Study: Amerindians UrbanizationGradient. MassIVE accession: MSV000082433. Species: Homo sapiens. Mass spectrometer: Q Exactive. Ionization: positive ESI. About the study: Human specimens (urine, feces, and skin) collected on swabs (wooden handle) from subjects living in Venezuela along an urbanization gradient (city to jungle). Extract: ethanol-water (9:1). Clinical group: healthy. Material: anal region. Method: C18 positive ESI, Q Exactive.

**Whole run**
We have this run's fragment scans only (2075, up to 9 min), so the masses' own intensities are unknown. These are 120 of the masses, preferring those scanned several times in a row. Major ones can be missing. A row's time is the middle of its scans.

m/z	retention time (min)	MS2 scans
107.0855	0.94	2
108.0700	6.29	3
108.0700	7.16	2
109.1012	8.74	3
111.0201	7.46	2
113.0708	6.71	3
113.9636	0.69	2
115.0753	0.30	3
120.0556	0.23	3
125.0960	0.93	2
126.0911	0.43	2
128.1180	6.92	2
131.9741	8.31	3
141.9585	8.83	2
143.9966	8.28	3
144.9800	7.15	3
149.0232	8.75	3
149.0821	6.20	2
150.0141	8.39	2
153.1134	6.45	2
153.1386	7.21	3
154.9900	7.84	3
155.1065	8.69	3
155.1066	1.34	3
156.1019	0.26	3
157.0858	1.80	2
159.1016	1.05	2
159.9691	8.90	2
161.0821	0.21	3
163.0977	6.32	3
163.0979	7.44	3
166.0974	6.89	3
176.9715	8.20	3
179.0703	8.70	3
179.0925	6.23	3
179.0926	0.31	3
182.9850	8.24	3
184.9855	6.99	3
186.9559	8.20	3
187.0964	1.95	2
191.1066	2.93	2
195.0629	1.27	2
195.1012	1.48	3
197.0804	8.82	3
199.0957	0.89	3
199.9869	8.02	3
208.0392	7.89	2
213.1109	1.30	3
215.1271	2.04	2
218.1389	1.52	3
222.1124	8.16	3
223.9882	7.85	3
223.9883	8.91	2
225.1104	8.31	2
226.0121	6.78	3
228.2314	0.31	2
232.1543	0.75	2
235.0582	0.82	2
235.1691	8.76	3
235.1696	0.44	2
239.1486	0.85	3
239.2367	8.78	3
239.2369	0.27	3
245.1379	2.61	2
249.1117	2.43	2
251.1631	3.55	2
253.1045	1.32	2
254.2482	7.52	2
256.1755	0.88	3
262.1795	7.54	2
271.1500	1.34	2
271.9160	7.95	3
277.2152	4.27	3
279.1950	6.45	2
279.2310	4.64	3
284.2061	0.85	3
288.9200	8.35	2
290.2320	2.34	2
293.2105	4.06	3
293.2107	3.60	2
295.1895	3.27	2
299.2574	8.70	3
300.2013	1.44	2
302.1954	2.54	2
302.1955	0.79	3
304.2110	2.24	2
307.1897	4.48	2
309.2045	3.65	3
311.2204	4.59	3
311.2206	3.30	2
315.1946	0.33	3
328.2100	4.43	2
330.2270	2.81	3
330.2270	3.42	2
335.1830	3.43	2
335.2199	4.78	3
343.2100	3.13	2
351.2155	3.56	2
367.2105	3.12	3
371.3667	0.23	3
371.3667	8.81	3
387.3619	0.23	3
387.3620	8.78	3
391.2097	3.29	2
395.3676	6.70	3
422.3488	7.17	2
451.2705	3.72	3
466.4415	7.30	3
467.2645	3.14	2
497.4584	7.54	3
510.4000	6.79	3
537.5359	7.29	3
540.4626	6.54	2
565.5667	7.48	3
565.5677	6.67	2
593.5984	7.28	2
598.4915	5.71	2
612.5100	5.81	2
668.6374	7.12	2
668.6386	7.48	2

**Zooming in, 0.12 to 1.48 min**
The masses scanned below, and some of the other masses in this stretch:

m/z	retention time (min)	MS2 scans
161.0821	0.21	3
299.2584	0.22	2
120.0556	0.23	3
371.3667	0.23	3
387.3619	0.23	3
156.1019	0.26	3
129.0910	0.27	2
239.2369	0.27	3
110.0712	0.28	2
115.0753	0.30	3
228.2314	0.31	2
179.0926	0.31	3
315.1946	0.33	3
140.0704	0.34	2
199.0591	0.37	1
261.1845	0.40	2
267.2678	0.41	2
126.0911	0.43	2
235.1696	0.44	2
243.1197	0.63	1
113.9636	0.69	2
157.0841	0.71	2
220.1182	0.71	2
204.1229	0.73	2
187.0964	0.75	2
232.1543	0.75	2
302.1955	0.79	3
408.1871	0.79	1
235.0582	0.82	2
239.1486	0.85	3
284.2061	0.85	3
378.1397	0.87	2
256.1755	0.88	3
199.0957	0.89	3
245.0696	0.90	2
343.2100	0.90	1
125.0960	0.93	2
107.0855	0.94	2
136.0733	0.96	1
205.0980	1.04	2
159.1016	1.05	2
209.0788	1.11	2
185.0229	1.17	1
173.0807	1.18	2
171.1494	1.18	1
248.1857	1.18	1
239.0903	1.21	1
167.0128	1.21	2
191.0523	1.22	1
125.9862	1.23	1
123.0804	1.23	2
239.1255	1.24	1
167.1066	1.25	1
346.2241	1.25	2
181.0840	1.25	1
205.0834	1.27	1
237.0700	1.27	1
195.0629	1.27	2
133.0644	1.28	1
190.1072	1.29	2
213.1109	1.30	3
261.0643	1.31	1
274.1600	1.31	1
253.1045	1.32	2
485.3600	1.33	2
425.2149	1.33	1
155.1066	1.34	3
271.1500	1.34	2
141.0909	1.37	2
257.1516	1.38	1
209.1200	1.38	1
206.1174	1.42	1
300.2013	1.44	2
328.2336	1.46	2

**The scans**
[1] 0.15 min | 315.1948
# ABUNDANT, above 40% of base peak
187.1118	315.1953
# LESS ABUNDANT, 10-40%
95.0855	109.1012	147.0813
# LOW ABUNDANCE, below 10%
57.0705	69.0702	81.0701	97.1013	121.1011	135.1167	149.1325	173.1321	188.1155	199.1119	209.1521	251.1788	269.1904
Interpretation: Level 3: C20H26O3 | [M+H]+ | 1,4a-dimethyl-9-oxo-7-propan-2-yl-3,4,10,10a-tetrahydro-2H-phenanthrene-1-carboxylic acid or isomer | C1CCC2(C)c3ccc(C(C)C)cc3C(=O)CC2C1(C)C(=O)O. Compound class: Lipids and lipid-like molecules / Prenol lipids.
Assigned peaks: 147.0813 = C10H11O+ (loss of C10H16O2); 173.1321 = C13H17+ (loss of C7H10O3); 187.1118 = C13H15O+ (loss of C7H12O2); 199.1119 = C14H15O+ (loss of C6H12O2); 251.1788 = C19H23+ (loss of CH2O2 + H2O); 269.1904 = C19H25O+ (loss of CH2O2); 315.1953 = C20H27O3+ (precursor)

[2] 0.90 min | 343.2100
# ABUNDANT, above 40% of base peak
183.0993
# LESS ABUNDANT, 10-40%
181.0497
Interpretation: The ion is C16H32NaO6+.
Assigned peaks: 183.0993 = C8H16NaO3+ (loss of C8H16O3)

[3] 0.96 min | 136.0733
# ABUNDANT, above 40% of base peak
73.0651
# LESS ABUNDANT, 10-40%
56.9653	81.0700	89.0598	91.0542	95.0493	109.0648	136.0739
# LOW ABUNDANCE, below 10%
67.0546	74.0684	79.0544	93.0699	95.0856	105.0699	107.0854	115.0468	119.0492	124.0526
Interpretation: The ion is C6H11NNaO+. Another ion of the same compound would help confirm this.
Assigned peaks: 67.0546 = C5H7+ (loss of CH4NNaO); 73.0651 = C4H9O+ (loss of C2H2NNa); 79.0544 = C6H7+; 81.0700 = C6H9+ (loss of H2NNaO); 95.0493 = C6H7O+; 136.0739 = C6H11NNaO+ (precursor)

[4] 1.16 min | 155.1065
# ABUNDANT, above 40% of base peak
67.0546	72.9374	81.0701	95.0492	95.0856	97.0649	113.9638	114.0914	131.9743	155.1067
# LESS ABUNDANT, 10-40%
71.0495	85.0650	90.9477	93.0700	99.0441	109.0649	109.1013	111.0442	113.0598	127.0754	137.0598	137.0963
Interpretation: Likely formula C9H14O2 ([M+H]+, ion C9H15O2+).
Assigned peaks: 67.0546 = C5H7+ (loss of C4H8O2); 71.0495 = C4H7O+ (loss of C5H8O); 81.0701 = C6H9+ (loss of C3H6O2); 85.0650 = C5H9O+ (loss of C4H6O); 93.0700 = C7H9+ (loss of C2H6O2); 95.0492 = C6H7O+ (loss of C3H8O); 95.0856 = C7H11+ (loss of C2H4O2); 97.0649 = C6H9O+ (loss of C3H6O); 99.0441 = C5H7O2+ (loss of C4H8); 109.0649 = C7H9O+ (loss of C2H6O); 109.1013 = C8H13+ (loss of CH2O2); 111.0442 = C6H7O2+ (loss of C3H8); 113.0598 = C6H9O2+ (loss of C3H6); 127.0754 = C7H11O2+ (loss of C2H4); 137.0963 = C9H13O+ (loss of H2O); 155.1067 = C9H15O2+ (precursor)

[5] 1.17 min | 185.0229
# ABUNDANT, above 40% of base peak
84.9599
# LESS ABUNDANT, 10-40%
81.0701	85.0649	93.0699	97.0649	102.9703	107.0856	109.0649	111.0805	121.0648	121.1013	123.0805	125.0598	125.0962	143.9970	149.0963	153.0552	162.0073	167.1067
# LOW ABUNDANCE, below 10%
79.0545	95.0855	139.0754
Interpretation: Probably not a sample metabolite as such: calcium adduct ion, CaC6H8N3Na+. A better scan would help confirm this.

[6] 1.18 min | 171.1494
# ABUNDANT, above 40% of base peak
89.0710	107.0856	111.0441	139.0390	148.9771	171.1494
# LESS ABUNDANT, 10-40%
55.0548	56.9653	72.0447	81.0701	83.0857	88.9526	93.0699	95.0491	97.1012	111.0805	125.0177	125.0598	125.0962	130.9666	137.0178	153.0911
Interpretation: Ion formula probably C9H19N2O+. A better scan would help confirm this.

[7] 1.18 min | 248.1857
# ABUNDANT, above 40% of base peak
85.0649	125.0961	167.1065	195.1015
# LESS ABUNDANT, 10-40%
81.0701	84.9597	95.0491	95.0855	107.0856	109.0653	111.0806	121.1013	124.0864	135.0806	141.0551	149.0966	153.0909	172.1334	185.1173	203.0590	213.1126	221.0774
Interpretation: Likely formula C12H22O4 ([M+NH4]+, ion C12H26NO4+).
Assigned peaks: 81.0701 = C6H9+; 85.0649 = C5H9O+ (loss of C7H17NO3); 95.0491 = C6H7O+; 95.0855 = C7H11+; 107.0856 = C8H11+; 109.0653 = C7H9O+; 111.0806 = C7H11O+; 135.0806 = C9H11O+; 149.0966 = C10H13O+; 153.0909 = C9H13O2+; 167.1065 = C10H15O2+; 172.1334 = C9H18NO2+ (loss of C3H8O2); 185.1173 = C10H17O3+

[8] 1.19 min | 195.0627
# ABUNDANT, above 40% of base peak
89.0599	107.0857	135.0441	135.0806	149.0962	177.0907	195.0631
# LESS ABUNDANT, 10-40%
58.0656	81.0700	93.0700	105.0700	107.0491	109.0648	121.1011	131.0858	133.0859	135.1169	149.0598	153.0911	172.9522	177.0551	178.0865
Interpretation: Low-mass fragments fit 93.0700 C7H9+, 89.0599 C4H9O2+, 81.0700 C6H9+, 58.0656 C3H8N+. Commonly read as 89.0599 (polyethylene glycol unit), though other structures fit. No formula scored well. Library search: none.

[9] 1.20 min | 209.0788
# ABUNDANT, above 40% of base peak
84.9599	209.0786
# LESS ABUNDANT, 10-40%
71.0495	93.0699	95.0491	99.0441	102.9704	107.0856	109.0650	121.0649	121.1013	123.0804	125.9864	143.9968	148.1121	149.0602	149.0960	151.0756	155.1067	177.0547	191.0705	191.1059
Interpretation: Low-mass fragments fit 109.0650 C7H9O+, 107.0856 C8H11+, 93.0699 C7H9+, 71.0495 C4H7O+. No formula scored well. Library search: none.

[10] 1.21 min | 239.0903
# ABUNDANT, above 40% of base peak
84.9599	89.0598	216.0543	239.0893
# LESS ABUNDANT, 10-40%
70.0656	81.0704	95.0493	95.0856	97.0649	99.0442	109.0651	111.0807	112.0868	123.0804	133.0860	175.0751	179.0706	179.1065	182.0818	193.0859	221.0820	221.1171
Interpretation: Precursor loses CH2O2 to 193.0859, C2H4O2 to 179.0706, CH2O2 + H2O to 175.0751. Low-mass fragments fit 112.0868 C5H10N3+, 111.0807 C7H11O+, 109.0651 C7H9O+, 95.0856 C7H11+, 95.0493 C6H7O+, 89.0598 C4H9O2+, 81.0704 C6H9+, 70.0656 C4H8N+. Commonly read as 89.0598 (polyethylene glycol unit), 70.0656 (proline immonium), though other structures fit. No formula scored well. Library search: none.

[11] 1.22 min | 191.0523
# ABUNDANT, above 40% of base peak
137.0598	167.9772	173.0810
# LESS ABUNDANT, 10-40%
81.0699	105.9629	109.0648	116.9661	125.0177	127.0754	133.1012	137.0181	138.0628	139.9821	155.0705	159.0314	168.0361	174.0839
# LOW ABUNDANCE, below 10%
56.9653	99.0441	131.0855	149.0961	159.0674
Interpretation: Low-mass fragments fit 131.0855 C10H11+. No formula scored well. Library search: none.

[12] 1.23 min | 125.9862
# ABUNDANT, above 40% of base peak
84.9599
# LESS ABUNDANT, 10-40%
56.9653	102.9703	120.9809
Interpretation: Probably not a sample metabolite as such: calcium adduct ion, CaC3H4NO2+.

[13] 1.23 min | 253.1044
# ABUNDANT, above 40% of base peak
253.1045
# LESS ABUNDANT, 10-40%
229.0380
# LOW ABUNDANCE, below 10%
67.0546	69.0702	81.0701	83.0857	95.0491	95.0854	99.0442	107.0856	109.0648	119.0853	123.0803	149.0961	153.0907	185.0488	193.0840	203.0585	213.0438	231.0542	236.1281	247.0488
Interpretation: Likely formula C11H18O5 ([M+Na]+, ion C11H18NaO5+).
Assigned peaks: 67.0546 = C5H7+ (loss of C6H11NaO5); 69.0702 = C5H9+ (loss of C6H9NaO5); 81.0701 = C6H9+ (loss of C5H9NaO5); 83.0857 = C6H11+ (loss of C5H7NaO5); 95.0491 = C6H7O+ (loss of C5H11NaO4); 95.0854 = C7H11+ (loss of C4H7NaO5); 99.0442 = C5H7O2+ (loss of C6H11NaO3); 107.0856 = C8H11+ (loss of C3H7NaO5); 109.0648 = C7H9O+ (loss of C4H9NaO4); 119.0853 = C9H11+; 149.0961 = C10H13O+; 153.0907 = C9H13O2+ (loss of C2H5NaO3); 193.0840 = C9H14NaO3+ (loss of C2H4O2); 253.1045 = C11H18NaO5+ (precursor)

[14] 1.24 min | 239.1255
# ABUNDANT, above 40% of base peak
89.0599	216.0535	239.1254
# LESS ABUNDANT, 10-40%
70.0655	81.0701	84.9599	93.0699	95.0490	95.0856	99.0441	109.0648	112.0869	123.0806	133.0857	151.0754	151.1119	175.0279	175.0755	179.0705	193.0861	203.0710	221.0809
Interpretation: Low-mass fragments fit 95.0856 C7H11+, 89.0599 C4H9O2+, 81.0701 C6H9+, 70.0655 C4H8N+. Commonly read as 89.0599 (polyethylene glycol unit), 70.0655 (proline immonium), though other structures fit. No formula scored well. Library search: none.

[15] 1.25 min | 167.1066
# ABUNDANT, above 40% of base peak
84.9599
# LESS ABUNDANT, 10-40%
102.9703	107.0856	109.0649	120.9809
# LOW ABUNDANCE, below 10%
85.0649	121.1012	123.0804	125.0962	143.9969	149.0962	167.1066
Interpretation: Likely formula C10H14O2 ([M+H]+, ion C10H15O2+). Some main peaks are unassigned, so the spectrum may be mixed.

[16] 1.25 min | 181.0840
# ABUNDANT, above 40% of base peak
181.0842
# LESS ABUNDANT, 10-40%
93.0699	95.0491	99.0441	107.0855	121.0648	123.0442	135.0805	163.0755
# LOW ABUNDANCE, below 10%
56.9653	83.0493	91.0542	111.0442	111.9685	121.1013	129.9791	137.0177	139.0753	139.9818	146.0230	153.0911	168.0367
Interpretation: Ion formula probably C8H14NaO3+. The call may need more than this one scan.
Assigned peaks: 83.0493 = C5H7O+ (loss of C3H7NaO2); 91.0542 = C7H7+; 93.0699 = C7H9+; 95.0491 = C6H7O+; 99.0441 = C5H7O2+ (loss of C3H7NaO); 107.0855 = C8H11+; 111.0442 = C6H7O2+; 121.0648 = C8H9O+; 139.0753 = C8H11O2+; 181.0842 = C8H14NaO3+ (precursor)

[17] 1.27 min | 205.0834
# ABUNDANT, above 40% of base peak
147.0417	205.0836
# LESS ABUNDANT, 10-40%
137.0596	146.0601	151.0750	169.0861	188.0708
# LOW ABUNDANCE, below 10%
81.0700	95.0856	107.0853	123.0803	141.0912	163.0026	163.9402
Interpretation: Ion formula probably C10H14NaO3+.
Assigned peaks: 81.0700 = C6H9+ (loss of C4H5NaO3); 95.0856 = C7H11+ (loss of C3H3NaO3); 107.0853 = C8H11+ (loss of C2H3NaO3); 137.0596 = C8H9O2+ (loss of C2H5NaO); 141.0912 = C8H13O2+ (loss of C2HNaO); 147.0417 = C7H8NaO2+ (loss of C3H6O); 151.0750 = C9H11O2+ (loss of CH3NaO); 169.0861 = C9H13O3+ (loss of CHNa); 205.0836 = C10H14NaO3+ (precursor)

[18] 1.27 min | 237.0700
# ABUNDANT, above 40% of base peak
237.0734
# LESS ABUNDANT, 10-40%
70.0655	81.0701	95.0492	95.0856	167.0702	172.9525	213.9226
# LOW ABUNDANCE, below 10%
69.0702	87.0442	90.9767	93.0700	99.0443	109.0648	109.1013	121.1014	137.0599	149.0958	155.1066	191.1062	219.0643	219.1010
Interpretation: Low-mass fragments fit 99.0443 C5H7O2+, 95.0856 C7H11+, 93.0700 C7H9+, 81.0701 C6H9+, 70.0655 C4H8N+, 69.0702 C5H9+. Commonly read as 70.0655 (proline immonium), though other structures fit. No formula scored well. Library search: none.

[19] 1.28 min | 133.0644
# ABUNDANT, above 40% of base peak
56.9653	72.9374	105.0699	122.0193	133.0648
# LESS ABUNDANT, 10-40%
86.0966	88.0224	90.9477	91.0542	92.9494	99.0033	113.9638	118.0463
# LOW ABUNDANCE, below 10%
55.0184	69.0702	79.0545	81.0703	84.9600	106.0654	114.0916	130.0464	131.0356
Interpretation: Precursor loses CO to 105.0699, C2H2O to 91.0542. Low-mass fragments fit 105.0699 C8H9+, 91.0542 C7H7+, 86.0966 C5H12N+, 81.0703 C6H9+, 79.0545 C6H7+, 69.0702 C5H9+, 55.0184 C3H3O+. Commonly read as 91.0542 (benzyl or tropylium), 86.0966 (leucine or isoleucine immonium), though other structures fit. No formula scored well. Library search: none.

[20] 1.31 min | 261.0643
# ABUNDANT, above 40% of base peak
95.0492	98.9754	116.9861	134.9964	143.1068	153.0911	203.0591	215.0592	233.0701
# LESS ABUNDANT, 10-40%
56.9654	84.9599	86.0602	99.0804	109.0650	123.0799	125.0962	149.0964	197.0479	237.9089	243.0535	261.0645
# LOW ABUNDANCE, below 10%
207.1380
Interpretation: Probably not a sample metabolite as such: calcium adduct ion, CaC9H17O6+.

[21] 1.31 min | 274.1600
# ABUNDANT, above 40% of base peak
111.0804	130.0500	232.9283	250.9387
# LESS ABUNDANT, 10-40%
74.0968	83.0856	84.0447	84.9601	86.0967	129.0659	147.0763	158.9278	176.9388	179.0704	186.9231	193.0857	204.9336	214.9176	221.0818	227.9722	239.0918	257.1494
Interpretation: Low-mass fragments fit 129.0659 C5H9N2O2+, 86.0967 C5H12N+, 84.0447 C4H6NO+, 83.0856 C6H11+, 74.0968 C4H12N+. Commonly read as 84.0447 (glutamate or glutamine fragment), though other structures fit. No formula scored well. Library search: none.

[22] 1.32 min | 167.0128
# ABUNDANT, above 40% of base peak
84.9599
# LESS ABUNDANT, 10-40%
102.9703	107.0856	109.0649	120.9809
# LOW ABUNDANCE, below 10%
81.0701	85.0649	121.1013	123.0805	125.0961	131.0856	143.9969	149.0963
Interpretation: Probably not a sample metabolite as such: calcium adduct ion, CaC5H7N2O2+.

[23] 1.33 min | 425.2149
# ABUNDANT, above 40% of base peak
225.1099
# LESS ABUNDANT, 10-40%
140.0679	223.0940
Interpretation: Likely formula C20H34O8 ([M+Na]+, ion C20H34NaO8+). A better scan would help confirm this.
Assigned peaks: 223.0940 = C10H16NaO4+; 225.1099 = C10H18NaO4+

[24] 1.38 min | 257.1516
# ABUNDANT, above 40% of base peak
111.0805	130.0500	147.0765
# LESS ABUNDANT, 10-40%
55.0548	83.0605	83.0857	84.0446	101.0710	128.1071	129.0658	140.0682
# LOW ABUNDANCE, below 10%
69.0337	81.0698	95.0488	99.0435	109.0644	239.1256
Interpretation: Ion formula probably C17H21O2+. May be an in-source fragment. Some main peaks are unassigned, so the spectrum may be mixed.

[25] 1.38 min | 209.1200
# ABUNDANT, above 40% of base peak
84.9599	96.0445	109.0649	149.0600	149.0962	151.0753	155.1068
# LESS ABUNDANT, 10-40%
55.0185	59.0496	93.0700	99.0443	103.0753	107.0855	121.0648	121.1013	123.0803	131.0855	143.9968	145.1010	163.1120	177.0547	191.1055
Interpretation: The ion is C12H17O3+.
Assigned peaks: 55.0185 = C3H3O+ (loss of C9H14O2); 59.0496 = C3H7O+ (loss of C9H10O2); 93.0700 = C7H9+ (loss of C5H8O3); 99.0443 = C5H7O2+ (loss of C7H10O); 103.0753 = C5H11O2+ (loss of C7H6O); 107.0855 = C8H11+ (loss of C4H6O3); 109.0649 = C7H9O+ (loss of C5H8O2); 121.0648 = C8H9O+ (loss of C4H8O2); 131.0855 = C10H11+ (loss of C2H6O3); 145.1010 = C11H13+ (loss of CH2O2 + H2O); 149.0600 = C9H9O2+ (loss of C3H8O); 149.0962 = C10H13O+ (loss of C2H4O2); 151.0753 = C9H11O2+ (loss of C3H6O); 155.1068 = C9H15O2+ (loss of C3H2O); 163.1120 = C11H15O+ (loss of CH2O2)

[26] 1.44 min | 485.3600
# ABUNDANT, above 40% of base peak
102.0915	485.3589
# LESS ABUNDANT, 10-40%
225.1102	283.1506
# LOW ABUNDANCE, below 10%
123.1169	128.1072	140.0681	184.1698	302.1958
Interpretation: Tentatively CC1(C)CC(OC(=O)CCC(=O)OC2CC(C)(C)N(CCO)C(C)(C)C2)CC(C)(C)N1CCO or a related isomer (C26H48N2O6, [M+H]+).
Chance of each structure for C26H48N2O6 [M+H]+: CC1(C)CC(OC(=O)CCC(=O)OC2CC(C)(C)N(CCO)C(C)(C)C2)CC(C)(C)N1CCO (39%); CCON1C(C)(C)CC(OC(=O)CCC(=O)OC2CC(C)(C)N(OCC)C(C)(C)C2)CC1(C)C (6%); other (55%)
Assigned peaks: 102.0915 = C5H12NO+; 123.1169 = C9H15+; 128.1072 = C7H14NO+; 184.1698 = C11H22NO+; 302.1958 = C15H28NO5+ (loss of C11H21NO); 485.3589 = C26H49N2O6+ (precursor)

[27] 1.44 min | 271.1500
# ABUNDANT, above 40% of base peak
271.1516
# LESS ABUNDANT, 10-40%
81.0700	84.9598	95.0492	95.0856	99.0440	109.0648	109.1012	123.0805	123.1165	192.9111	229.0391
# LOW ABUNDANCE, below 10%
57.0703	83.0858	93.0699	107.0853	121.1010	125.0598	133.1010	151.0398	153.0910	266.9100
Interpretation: Ion formula probably C12H24NaO5+.
Assigned peaks: 57.0703 = C4H9+; 81.0700 = C6H9+; 83.0858 = C6H11+ (loss of C6H13NaO5); 93.0699 = C7H9+; 95.0492 = C6H7O+; 95.0856 = C7H11+; 99.0440 = C5H7O2+; 107.0853 = C8H11+; 109.0648 = C7H9O+; 109.1012 = C8H13+; 123.1165 = C9H15+; 125.0598 = C7H9O2+; 153.0910 = C9H13O2+; 271.1516 = C12H24NaO5+ (precursor)

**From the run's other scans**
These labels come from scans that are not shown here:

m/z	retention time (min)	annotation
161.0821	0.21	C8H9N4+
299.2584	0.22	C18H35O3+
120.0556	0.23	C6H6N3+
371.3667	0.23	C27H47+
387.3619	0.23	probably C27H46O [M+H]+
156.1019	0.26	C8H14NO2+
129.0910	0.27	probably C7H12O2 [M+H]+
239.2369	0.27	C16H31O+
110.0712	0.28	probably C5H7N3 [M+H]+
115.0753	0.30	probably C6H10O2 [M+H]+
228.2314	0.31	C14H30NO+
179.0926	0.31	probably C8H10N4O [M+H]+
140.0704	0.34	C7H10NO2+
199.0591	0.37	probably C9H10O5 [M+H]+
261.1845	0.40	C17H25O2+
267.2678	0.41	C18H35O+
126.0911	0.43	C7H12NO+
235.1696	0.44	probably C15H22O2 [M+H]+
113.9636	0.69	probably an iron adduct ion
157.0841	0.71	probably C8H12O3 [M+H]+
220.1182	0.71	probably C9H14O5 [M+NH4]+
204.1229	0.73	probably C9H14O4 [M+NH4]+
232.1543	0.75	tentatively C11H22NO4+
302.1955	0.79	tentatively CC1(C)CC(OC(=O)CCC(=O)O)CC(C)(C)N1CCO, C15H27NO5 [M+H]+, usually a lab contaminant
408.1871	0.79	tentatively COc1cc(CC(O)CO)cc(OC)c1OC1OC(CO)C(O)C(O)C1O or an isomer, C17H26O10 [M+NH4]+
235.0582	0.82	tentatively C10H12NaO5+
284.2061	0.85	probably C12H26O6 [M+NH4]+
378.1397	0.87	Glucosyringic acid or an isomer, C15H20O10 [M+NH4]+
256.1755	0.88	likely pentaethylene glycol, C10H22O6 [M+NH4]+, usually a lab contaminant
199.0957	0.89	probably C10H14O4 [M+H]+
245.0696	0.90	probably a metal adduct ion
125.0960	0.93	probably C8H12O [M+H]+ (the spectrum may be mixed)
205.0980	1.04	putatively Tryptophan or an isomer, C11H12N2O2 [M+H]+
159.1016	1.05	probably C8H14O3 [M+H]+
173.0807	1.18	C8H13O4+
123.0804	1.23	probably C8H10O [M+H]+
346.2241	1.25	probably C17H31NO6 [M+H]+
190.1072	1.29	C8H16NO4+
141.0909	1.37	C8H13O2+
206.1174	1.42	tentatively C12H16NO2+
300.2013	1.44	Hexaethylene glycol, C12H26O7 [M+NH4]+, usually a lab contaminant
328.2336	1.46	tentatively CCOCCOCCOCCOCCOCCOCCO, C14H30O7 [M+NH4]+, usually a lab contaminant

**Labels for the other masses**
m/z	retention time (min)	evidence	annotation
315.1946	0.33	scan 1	tentatively 1,4a-dimethyl-9-oxo-7-propan-2-yl-3,4,10,10a-tetrahydro-2H-phenanthrene-1-carboxylic acid or an isomer, C20H26O3 [M+H]+
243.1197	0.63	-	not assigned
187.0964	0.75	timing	probably [M+H]+ of the molecule that gives 204.1229 (C9H14O4)
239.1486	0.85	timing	probably [M+H]+ of the molecule that gives 256.1755 (likely pentaethylene glycol), usually a lab contaminant
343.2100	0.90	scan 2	C16H32NaO6+
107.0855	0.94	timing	probably [M+H-H2O]+ of the molecule that gives 125.0960 (C8H12O)
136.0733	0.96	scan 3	probably C6H11NNaO+
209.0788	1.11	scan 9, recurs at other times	not assigned (perhaps background, or a peak's tail)
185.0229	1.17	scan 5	probably a calcium adduct ion
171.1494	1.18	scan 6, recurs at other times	tentatively C9H19N2O+ (perhaps background, or a peak's tail)
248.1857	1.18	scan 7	probably C12H22O4 [M+NH4]+
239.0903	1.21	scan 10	not assigned
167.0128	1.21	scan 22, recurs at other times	probably a calcium adduct ion (perhaps background, or a peak's tail)
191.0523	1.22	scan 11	not assigned
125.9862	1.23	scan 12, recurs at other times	probably a calcium adduct ion (perhaps background, or a peak's tail)
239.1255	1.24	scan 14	not assigned
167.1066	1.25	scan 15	probably C10H14O2 [M+H]+ (the spectrum may be mixed)
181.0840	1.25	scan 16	tentatively C8H14NaO3+
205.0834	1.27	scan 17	tentatively C10H14NaO3+
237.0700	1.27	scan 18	not assigned
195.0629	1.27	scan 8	not assigned
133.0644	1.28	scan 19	not assigned
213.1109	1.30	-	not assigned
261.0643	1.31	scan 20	probably a calcium adduct ion
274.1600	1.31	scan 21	not assigned
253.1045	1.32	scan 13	probably C11H18O5 [M+Na]+
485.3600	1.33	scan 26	tentatively CC1(C)CC(OC(=O)CCC(=O)OC2CC(C)(C)N(CCO)C(C)(C)C2)CC(C)(C)N1CCO or an isomer, C26H48N2O6 [M+H]+, usually a lab contaminant
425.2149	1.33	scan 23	probably C20H34O8 [M+Na]+
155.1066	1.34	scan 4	probably C9H14O2 [M+H]+
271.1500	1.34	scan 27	tentatively C12H24NaO5+
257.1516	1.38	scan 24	tentatively C17H21O2+ (the spectrum may be mixed)
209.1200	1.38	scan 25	C12H17O3+

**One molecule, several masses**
- At 0.73 min, 2 masses probably come from one molecule, C9H14O4: 204.1229 [M+NH4]+ and 187.0964 [M+H]+.
- At 0.88 min, 2 masses probably come from one molecule, likely pentaethylene glycol (C10H22O6), usually a lab contaminant: 256.1755 [M+NH4]+ and 239.1486 [M+H]+.
- At 0.93 min, 2 masses probably come from one molecule, C8H12O: 125.0960 [M+H]+ and 107.0855 [M+H-H2O]+.